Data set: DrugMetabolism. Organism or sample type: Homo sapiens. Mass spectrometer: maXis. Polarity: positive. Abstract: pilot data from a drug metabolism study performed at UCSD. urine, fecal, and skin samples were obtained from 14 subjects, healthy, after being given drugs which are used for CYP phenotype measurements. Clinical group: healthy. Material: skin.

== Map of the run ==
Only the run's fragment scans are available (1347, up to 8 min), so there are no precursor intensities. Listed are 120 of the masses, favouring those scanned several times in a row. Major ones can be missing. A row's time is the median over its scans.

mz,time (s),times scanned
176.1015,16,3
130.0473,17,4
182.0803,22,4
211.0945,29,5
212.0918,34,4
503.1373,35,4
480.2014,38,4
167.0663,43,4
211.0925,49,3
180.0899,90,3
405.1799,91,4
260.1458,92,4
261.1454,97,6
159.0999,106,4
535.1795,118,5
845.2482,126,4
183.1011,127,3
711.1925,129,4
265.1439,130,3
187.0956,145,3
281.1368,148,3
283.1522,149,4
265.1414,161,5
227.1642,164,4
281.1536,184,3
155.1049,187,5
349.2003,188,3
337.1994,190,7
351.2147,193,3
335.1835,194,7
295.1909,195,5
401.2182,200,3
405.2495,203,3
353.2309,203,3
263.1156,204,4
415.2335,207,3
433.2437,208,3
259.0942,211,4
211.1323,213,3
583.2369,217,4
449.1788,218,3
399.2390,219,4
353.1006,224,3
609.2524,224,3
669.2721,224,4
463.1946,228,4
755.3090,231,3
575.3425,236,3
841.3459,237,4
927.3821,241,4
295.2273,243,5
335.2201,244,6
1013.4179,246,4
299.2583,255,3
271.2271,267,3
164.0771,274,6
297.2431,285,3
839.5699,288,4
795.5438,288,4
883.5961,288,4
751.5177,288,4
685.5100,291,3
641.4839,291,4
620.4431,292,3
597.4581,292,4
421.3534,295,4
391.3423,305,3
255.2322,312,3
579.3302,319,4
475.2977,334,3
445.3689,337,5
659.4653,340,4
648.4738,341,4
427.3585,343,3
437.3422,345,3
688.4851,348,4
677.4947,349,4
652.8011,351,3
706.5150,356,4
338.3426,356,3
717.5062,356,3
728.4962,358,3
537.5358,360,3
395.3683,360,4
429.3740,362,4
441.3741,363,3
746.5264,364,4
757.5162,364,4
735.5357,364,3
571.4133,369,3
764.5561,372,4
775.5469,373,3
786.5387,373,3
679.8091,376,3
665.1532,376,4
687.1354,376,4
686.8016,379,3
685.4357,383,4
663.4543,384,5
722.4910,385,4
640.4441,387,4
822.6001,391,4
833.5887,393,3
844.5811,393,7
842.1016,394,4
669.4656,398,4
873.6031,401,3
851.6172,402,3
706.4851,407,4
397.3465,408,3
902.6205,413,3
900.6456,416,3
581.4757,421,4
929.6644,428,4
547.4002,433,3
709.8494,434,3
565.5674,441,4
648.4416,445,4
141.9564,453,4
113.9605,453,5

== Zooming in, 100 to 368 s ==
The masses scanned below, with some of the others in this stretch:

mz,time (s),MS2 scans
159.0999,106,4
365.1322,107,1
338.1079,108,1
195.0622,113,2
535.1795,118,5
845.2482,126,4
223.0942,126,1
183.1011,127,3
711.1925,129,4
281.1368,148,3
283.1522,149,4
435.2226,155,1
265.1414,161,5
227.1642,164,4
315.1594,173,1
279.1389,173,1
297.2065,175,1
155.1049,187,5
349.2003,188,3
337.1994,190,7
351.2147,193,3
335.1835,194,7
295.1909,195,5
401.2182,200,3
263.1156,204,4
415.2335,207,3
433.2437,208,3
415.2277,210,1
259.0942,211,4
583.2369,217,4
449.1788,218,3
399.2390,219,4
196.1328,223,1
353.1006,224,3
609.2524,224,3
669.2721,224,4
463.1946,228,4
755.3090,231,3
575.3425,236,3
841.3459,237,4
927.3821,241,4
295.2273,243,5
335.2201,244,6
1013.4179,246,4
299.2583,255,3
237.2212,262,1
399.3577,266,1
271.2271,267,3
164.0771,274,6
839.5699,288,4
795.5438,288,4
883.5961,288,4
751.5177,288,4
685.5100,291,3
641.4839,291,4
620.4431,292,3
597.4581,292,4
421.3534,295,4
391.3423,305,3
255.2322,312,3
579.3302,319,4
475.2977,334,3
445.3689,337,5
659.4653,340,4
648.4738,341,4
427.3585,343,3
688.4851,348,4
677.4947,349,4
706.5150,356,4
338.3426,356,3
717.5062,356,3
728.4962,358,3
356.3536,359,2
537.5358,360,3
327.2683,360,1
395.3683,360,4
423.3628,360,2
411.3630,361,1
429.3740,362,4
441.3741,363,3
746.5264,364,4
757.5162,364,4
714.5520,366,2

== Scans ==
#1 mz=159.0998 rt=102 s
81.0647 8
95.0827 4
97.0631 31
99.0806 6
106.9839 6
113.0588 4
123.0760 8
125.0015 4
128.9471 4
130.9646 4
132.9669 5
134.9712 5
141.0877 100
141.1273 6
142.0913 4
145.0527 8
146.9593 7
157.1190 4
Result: Ion formula probably C8H15O3+. This scan alone may not settle the call.

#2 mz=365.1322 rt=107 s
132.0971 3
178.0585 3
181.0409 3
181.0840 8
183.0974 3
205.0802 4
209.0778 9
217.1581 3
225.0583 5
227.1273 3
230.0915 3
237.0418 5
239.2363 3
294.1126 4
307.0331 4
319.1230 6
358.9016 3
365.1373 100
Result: Ion formula probably C20H22NaO5+. This ion alone may not settle the call.

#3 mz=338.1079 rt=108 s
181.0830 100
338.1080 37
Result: Formula: undetermined. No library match.

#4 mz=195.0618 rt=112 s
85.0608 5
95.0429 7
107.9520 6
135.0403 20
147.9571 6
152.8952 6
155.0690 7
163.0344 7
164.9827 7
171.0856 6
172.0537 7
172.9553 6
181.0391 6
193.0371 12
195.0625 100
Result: Ion formula probably C8H12NaO4+. This scan alone may not settle the call.

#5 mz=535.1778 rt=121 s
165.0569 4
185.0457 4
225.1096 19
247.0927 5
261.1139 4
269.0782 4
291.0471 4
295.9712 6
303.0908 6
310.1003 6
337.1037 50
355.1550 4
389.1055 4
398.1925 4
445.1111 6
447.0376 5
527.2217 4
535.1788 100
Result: Ion formula probably C25H26F3N4O6+. This scan alone may not settle the call. Estimated probability 0.78.
Peaks: 398.1925 C24H26F2NO2+; 445.1111 C21H16F3N4O4+ loss of C4H10O2; 535.1788 C25H26F3N4O6+ (precursor)

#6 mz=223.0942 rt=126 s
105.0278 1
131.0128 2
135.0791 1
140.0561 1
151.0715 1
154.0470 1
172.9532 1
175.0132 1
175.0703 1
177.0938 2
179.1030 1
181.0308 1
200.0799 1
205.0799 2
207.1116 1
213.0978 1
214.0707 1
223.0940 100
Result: Ion formula C10H16NaO4+; adduct and structure open. This scan alone may not settle the call.

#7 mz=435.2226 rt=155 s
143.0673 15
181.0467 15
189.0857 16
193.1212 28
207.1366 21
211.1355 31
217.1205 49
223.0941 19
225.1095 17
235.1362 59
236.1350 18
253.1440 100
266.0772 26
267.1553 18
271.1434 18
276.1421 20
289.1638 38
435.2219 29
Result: Losses from the precursor: C6H10O4 to 289.1638. Tentative formulas, best first: C21H31N4O6+, score 0.19. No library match.

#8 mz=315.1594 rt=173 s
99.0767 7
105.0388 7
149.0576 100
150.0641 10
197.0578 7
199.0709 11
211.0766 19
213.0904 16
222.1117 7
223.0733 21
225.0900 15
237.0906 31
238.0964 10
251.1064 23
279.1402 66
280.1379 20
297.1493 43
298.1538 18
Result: [M+H]+ of C19H22O4; a weak lead is Oc1ccc2cc1-c1cc(ccc1O)CCC(O)CC(O)CC2 or something close to it. Estimated probability 0.50.
Structure candidates for C19H22O4 [M+H]+, most likely first: Oc1ccc2cc1-c1cc(ccc1O)CCC(O)CC(O)CC2: 0.28; none of these: 0.72
Peaks: 149.0576 C9H9O2+; 197.0578 C13H9O2+; 211.0766 C14H11O2+; 213.0904 C14H13O2+; 225.0900 C15H13O2+ loss of C4H10O2; 237.0906 C16H13O2+; 251.1064 C17H15O2+; 297.1493 C19H21O3+ loss of H2O

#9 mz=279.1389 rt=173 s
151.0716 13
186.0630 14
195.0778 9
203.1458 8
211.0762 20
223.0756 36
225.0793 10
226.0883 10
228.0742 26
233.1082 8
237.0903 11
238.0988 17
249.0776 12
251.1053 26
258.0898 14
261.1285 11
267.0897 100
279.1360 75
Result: Elutes with scan 8, and the two masses fit one molecule, C19H22O4, as [M+H]+ there and [M+H-2H2O]+ here. That would make the ion C19H19O2+.

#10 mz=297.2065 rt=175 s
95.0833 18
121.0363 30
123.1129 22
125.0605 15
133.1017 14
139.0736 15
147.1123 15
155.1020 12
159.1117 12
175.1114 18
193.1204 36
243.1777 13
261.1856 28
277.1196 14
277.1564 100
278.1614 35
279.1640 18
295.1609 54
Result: Losses from the precursor: 2 H2O to 261.1856. Small ions: 125.0605 C7H9O2+. Formula: undetermined. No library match.

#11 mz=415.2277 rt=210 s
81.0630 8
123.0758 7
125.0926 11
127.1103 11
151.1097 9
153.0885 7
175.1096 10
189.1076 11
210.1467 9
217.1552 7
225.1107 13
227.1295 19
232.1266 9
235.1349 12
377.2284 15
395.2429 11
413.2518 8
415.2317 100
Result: Ion formula probably C21H35O8+. This scan alone may not settle the call.

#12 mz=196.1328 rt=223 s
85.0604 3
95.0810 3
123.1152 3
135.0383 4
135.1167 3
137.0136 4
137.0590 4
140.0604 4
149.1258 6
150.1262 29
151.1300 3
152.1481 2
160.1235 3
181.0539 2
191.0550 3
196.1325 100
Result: Ion formula C11H18NO2+; adduct and structure open. Estimated probability 0.99.
Peaks: 123.1152 C9H15+ loss of C2H3NO2; 135.1167 C10H15+ loss of CH3NO2; 137.0590 C8H9O2+ loss of C3H9N; 150.1262 C10H16N+ loss of CH2O2; 196.1325 C11H18NO2+ (precursor)

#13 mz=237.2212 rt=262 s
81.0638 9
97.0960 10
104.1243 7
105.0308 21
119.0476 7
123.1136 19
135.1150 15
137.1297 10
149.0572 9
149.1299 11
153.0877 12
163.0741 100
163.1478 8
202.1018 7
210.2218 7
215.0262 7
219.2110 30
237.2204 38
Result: Ion formula probably C16H29O+. Some main peaks are unassigned, so the spectrum may be mixed.

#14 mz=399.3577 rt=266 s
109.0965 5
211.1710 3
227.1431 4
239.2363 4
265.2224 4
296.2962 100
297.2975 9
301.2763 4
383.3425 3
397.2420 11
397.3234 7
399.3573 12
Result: Ion C23H47N2O3+, likely [M+H]+ of C23H46N2O3; structure open. Estimated probability 0.93. Likely class: Carboxylic acids and derivatives.
Structure candidates for C23H46N2O3 [M+H]+, most likely first: pendecamaine, CCCCCCCCCCCCCCCC(=O)NCCC[N+](C)(C)CC(=O)[O-]: 0.47; none of these: 0.53
Peaks: 296.2962 C19H38NO+; 399.3573 C23H47N2O3+ (precursor)

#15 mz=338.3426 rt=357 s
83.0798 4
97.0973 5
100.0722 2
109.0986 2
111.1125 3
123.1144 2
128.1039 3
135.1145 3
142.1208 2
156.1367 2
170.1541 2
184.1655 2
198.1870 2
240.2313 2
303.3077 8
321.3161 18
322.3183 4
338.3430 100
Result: Likely the lipid FA 22:1 amide (C22H43NO, [M+H]+).

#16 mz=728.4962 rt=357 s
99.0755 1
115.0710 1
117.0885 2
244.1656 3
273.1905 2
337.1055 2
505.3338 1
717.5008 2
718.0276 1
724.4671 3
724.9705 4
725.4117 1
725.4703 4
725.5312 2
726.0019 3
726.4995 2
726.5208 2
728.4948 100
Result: Formula: undetermined. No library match.

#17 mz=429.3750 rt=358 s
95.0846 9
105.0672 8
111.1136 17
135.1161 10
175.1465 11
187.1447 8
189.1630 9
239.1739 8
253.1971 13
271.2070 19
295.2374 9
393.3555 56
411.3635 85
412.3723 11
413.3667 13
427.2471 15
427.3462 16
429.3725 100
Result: Ion formula C29H49O2+; adduct and structure open. This scan alone may not settle the call. Estimated probability 0.92.
Peaks: 95.0846 C7H11+; 135.1161 C10H15+; 175.1465 C13H19+; 189.1630 C14H21+; 271.2070 C19H27O+; 411.3635 C29H47O+ loss of H2O; 429.3725 C29H49O2+ (precursor)

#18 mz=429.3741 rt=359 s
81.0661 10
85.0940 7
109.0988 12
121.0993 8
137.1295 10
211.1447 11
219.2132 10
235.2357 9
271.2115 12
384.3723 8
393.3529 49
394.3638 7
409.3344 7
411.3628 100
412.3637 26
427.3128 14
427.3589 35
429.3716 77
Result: Ion formula probably C29H49O2+. Estimated probability 0.62.
Peaks: 121.0993 C9H13+; 393.3529 C29H45+ loss of 2 H2O; 411.3628 C29H47O+ loss of H2O; 429.3716 C29H49O2+ (precursor)

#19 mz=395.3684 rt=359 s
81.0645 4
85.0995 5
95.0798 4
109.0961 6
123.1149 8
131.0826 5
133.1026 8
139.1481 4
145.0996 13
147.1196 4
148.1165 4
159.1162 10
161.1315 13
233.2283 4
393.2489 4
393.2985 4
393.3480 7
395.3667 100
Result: Ion formula probably C29H47+.

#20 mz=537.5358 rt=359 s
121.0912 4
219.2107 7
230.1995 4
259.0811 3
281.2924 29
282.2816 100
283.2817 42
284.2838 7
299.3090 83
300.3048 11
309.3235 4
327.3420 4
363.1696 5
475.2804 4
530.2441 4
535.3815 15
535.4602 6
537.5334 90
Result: Ion formula C34H69N2O2+; adduct and structure open. This scan alone may not settle the call.

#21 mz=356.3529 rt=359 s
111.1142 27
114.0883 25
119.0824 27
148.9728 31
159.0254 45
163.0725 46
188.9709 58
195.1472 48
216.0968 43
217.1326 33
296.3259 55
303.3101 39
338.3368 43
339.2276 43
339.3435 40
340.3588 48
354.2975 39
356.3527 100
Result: Ion formula probably C22H46NO2+.

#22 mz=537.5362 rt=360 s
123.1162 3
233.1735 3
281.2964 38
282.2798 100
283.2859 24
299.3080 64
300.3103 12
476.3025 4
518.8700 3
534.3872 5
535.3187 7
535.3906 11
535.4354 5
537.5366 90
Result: [M+H]+ of C34H68N2O2; a weak lead is N-[2-(hexadecanoylamino)ethyl]hexadecanamide, CCCCCCCCCCCCCCCC(=O)NCCNC(=O)CCCCCCCCCCCCCCC or something close to it. Estimated probability 0.63. Likely class: Fatty Acyls. This scan alone may not settle the call.
Peaks: 281.2964 C18H37N2+; 282.2798 C18H36NO+; 537.5366 C34H69N2O2+ (precursor)

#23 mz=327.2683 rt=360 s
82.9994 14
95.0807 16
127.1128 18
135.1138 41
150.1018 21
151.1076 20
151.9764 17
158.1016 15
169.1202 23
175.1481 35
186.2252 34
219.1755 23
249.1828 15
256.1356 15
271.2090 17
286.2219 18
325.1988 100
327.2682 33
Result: Small ions: 127.1128 C8H15O+. Formula: undetermined. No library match.

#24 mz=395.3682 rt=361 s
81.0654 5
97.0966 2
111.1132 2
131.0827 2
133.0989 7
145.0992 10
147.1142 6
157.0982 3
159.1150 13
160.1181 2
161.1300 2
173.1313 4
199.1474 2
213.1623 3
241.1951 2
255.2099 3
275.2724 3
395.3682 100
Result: Ion formula probably C29H47+. Estimated probability 0.88. Likely class: Steroids and steroid derivatives.
Structure candidates, most likely first: Ikshusterol, CCC(CCC(C)C1CCC2C3C(O)C=C4CC(O)CCC4(C)C3CCC12C)C(C)C as [M+H-2H2O]+: 0.19; Stigmast-4-ene-3,6-diol, CCC(CCC(C)C1CCC2C3CC(O)C4=CC(O)CCC4(C)C3CCC12C)C(C)C as [M+H-2H2O]+: 0.04; CCC(CCC(C)C1CCC2C3C=CC4=CC=CCC4(C)C3CCC12C)C(C)C as [M+H]+: 0.04; none of these: 0.73
Peaks: 133.0989 C10H13+; 145.0992 C11H13+; 159.1150 C12H15+; 173.1313 C13H17+; 199.1474 C15H19+; 213.1623 C16H21+; 241.1951 C18H25+; 255.2099 C19H27+; 275.2724 C20H35+; 395.3682 C29H47+ (precursor)

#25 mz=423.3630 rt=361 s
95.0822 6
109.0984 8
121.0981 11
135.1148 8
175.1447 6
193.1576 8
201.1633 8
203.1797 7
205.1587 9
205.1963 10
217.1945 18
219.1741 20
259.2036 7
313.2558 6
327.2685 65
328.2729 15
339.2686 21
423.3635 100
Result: Ion C30H47O+, likely [M+H]+ of C30H46O; structure open. Estimated probability 0.84.
Peaks: 135.1148 C10H15+; 193.1576 C13H21O+; 201.1633 C15H21+; 203.1797 C15H23+; 205.1587 C14H21O+; 205.1963 C15H25+; 217.1945 C16H25+; 219.1741 C15H23O+; 259.2036 C18H27O+; 327.2685 C23H35O+ loss of C7H12; 339.2686 C24H35O+ loss of C6H12; 423.3635 C30H47O+ (precursor)

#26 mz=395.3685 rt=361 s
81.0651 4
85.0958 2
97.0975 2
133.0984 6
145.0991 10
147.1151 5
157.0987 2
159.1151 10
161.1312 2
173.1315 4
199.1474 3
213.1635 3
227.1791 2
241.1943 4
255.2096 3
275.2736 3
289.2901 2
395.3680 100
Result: Ion formula probably C29H47+. Estimated probability 0.88. Likely class: Steroids and steroid derivatives.
Structure candidates, most likely first: Ikshusterol, CCC(CCC(C)C1CCC2C3C(O)C=C4CC(O)CCC4(C)C3CCC12C)C(C)C as [M+H-2H2O]+: 0.19; Stigmast-4-ene-3,6-diol, CCC(CCC(C)C1CCC2C3CC(O)C4=CC(O)CCC4(C)C3CCC12C)C(C)C as [M+H-2H2O]+: 0.04; CCC(CCC(C)C1CCC2C3C=CC4=CC=CCC4(C)C3CCC12C)C(C)C as [M+H]+: 0.04; none of these: 0.73
Peaks: 145.0991 C11H13+; 147.1151 C11H15+; 159.1151 C12H15+; 161.1312 C12H17+; 173.1315 C13H17+; 199.1474 C15H19+; 213.1635 C16H21+; 227.1791 C17H23+; 241.1943 C18H25+; 255.2096 C19H27+; 275.2736 C20H35+; 289.2901 C21H37+; 395.3680 C29H47+ (precursor)

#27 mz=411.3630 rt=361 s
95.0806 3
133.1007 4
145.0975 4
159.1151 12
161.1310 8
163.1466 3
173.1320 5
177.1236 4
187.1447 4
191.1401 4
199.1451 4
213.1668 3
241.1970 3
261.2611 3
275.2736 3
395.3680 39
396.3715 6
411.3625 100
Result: Ion formula probably C29H47O+.

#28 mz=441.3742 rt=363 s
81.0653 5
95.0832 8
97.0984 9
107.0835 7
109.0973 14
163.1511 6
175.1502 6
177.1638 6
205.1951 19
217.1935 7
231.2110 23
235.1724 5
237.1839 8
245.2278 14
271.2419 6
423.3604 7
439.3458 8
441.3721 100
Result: Ion formula probably C30H49O2+. Estimated probability 0.83.
Peaks: 107.0835 C8H11+; 177.1638 C13H21+; 205.1951 C15H25+; 217.1935 C16H25+; 231.2110 C17H27+; 237.1839 C15H25O2+; 245.2278 C18H29+; 271.2419 C20H31+; 423.3604 C30H47O+ loss of H2O; 441.3721 C30H49O2+ (precursor)

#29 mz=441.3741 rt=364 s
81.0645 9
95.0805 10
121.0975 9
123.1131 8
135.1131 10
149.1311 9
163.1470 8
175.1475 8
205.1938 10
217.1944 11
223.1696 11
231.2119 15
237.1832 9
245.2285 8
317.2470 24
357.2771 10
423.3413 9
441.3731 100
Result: Ion formula probably C30H49O2+. Estimated probability 0.82.
Peaks: 149.1311 C11H17+; 163.1470 C12H19+; 175.1475 C13H19+; 205.1938 C15H25+; 217.1944 C16H25+; 223.1696 C14H23O2+; 231.2119 C17H27+; 237.1832 C15H25O2+; 317.2470 C21H33O2+; 357.2771 C24H37O2+ loss of C6H12; 441.3731 C30H49O2+ (precursor)

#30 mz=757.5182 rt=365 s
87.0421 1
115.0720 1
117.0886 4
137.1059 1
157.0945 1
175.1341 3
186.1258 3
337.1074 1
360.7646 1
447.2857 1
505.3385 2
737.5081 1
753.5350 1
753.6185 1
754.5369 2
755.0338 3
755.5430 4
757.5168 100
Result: Losses from the precursor: HF to 737.5081. Small ions: 87.0421 C4H7O2+. Formula: undetermined. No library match.

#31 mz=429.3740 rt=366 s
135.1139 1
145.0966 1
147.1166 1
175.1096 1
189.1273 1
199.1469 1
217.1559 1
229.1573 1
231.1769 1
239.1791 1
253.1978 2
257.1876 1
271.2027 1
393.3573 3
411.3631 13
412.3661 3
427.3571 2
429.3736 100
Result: Ion C29H49O2+, likely [M+H]+ of C29H48O2; structure open. Estimated probability 0.77.
Structure candidates for C29H48O2 [M+H]+, most likely first: CCC(CCC(C)C1CCC2C3C(=O)C=C4CC(O)CCC4(C)C3CCC12C)C(C)C: 0.12; CCC(CCC(C)C1CCC2C3C(C=O)=C4CC(O)CCC4(C)C3CCC12C)C(C)C: 0.08; Stigmastane-3,6-dione, CCC(CCC(C)C1CCC2C3CC(=O)C4CC(=O)CCC4(C)C3CCC12C)C(C)C: 0.04; none of these: 0.76
Peaks: 147.1166 C11H15+; 175.1096 C12H15O+; 189.1273 C13H17O+; 199.1469 C15H19+; 217.1559 C15H21O+; 229.1573 C16H21O+; 257.1876 C18H25O+; 271.2027 C19H27O+; 411.3631 C29H47O+ loss of H2O; 429.3736 C29H49O2+ (precursor)

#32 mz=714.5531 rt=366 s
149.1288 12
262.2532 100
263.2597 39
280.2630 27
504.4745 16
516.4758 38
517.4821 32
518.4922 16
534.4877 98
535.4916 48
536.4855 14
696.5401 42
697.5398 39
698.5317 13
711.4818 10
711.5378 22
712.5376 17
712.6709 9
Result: A weak lead: HexCer 34:2;O3, C40H75NO9, [M+H]+. Estimated probability 0.58.
Peaks: 262.2532 C18H32N+; 280.2630 C18H34NO+; 504.4745 C33H62NO2+; 516.4758 C34H62NO2+; 517.4821 C31H65O5+; 518.4922 C34H64NO2+; 534.4877 C34H64NO3+; 536.4855 C37H62NO+; 696.5401 C40H74NO8+ loss of H2O

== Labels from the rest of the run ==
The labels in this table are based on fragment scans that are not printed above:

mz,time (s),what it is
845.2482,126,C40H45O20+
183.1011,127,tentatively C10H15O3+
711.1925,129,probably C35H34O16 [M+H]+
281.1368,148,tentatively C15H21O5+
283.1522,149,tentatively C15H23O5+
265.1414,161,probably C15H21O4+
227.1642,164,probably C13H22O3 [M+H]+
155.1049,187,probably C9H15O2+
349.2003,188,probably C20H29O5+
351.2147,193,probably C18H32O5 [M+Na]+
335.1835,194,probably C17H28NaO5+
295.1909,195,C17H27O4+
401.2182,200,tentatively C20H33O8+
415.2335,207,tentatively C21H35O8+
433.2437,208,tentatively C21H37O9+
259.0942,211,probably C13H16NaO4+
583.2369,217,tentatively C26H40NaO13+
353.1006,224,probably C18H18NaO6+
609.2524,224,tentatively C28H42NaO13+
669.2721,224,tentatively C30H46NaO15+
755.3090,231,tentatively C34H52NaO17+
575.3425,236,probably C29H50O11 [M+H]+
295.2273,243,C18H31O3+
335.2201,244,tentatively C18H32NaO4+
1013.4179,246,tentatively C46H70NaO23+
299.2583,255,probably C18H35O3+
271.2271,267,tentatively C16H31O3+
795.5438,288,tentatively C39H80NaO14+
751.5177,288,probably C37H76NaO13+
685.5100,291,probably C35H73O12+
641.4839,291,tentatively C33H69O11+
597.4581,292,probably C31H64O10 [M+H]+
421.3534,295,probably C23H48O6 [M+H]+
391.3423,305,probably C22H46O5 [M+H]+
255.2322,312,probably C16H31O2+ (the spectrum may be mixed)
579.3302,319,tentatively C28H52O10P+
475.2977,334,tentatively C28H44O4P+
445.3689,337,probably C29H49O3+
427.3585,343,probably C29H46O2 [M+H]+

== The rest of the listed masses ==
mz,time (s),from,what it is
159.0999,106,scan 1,tentatively C8H15O3+
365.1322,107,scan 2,tentatively C20H22NaO5+
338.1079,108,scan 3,unlabelled
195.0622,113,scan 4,tentatively C8H12NaO4+
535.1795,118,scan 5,tentatively C25H26F3N4O6+
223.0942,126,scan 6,probably C10H16NaO4+
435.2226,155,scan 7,unlabelled
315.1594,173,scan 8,"tentatively Oc1ccc2cc1-c1cc(ccc1O)CCC(O)CC(O)CC2 or an isomer, C19H22O4 [M+H]+"
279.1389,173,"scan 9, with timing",probably [M+H-2H2O]+ of the molecule that gives 315.1594 (tentatively Oc1ccc2cc1-c1cc(ccc1O)CCC(O)CC(O)CC2 or an isomer)
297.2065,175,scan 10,unlabelled
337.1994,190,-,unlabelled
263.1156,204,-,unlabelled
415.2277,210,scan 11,tentatively C21H35O8+
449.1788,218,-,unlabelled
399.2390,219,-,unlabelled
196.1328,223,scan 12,C11H18NO2+
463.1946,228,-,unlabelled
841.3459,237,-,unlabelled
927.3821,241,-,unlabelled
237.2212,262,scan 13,tentatively C16H29O+ (the spectrum may be mixed)
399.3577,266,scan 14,probably C23H46N2O3 [M+H]+
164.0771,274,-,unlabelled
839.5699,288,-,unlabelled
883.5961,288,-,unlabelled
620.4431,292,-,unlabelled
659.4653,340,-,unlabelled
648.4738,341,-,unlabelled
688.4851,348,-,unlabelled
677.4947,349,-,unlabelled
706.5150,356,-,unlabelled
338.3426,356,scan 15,"likely FA 22:1 amide, C22H43NO [M+H]+, usually a lab contaminant"
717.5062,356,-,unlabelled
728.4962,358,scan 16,unlabelled
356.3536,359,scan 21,tentatively C22H46NO2+
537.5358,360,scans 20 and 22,"tentatively N-[2-(hexadecanoylamino)ethyl]hexadecanamide or an isomer, C34H68N2O2 [M+H]+, usually a lab contaminant"
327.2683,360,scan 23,unlabelled
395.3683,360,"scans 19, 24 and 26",tentatively C29H47+
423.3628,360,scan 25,probably C30H46O [M+H]+
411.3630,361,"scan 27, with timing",probably [M+H-H2O]+ of the molecule that gives 429.3740 (C29H48O2)
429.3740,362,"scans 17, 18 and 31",probably C29H48O2 [M+H]+
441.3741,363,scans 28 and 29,tentatively C30H49O2+
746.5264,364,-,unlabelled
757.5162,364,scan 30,unlabelled
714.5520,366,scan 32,"tentatively HexCer 34:2;O3, C40H75NO9 [M+H]+"

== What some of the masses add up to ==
- At 173 s, 2 masses probably come from one molecule, tentatively Oc1ccc2cc1-c1cc(ccc1O)CCC(O)CC(O)CC2 or an isomer (C19H22O4): 315.1594 [M+H]+ and 279.1389 [M+H-2H2O]+.
- At 362 s, 2 masses probably come from one molecule, C29H48O2: 429.3740 [M+H]+ and 411.3630 [M+H-H2O]+.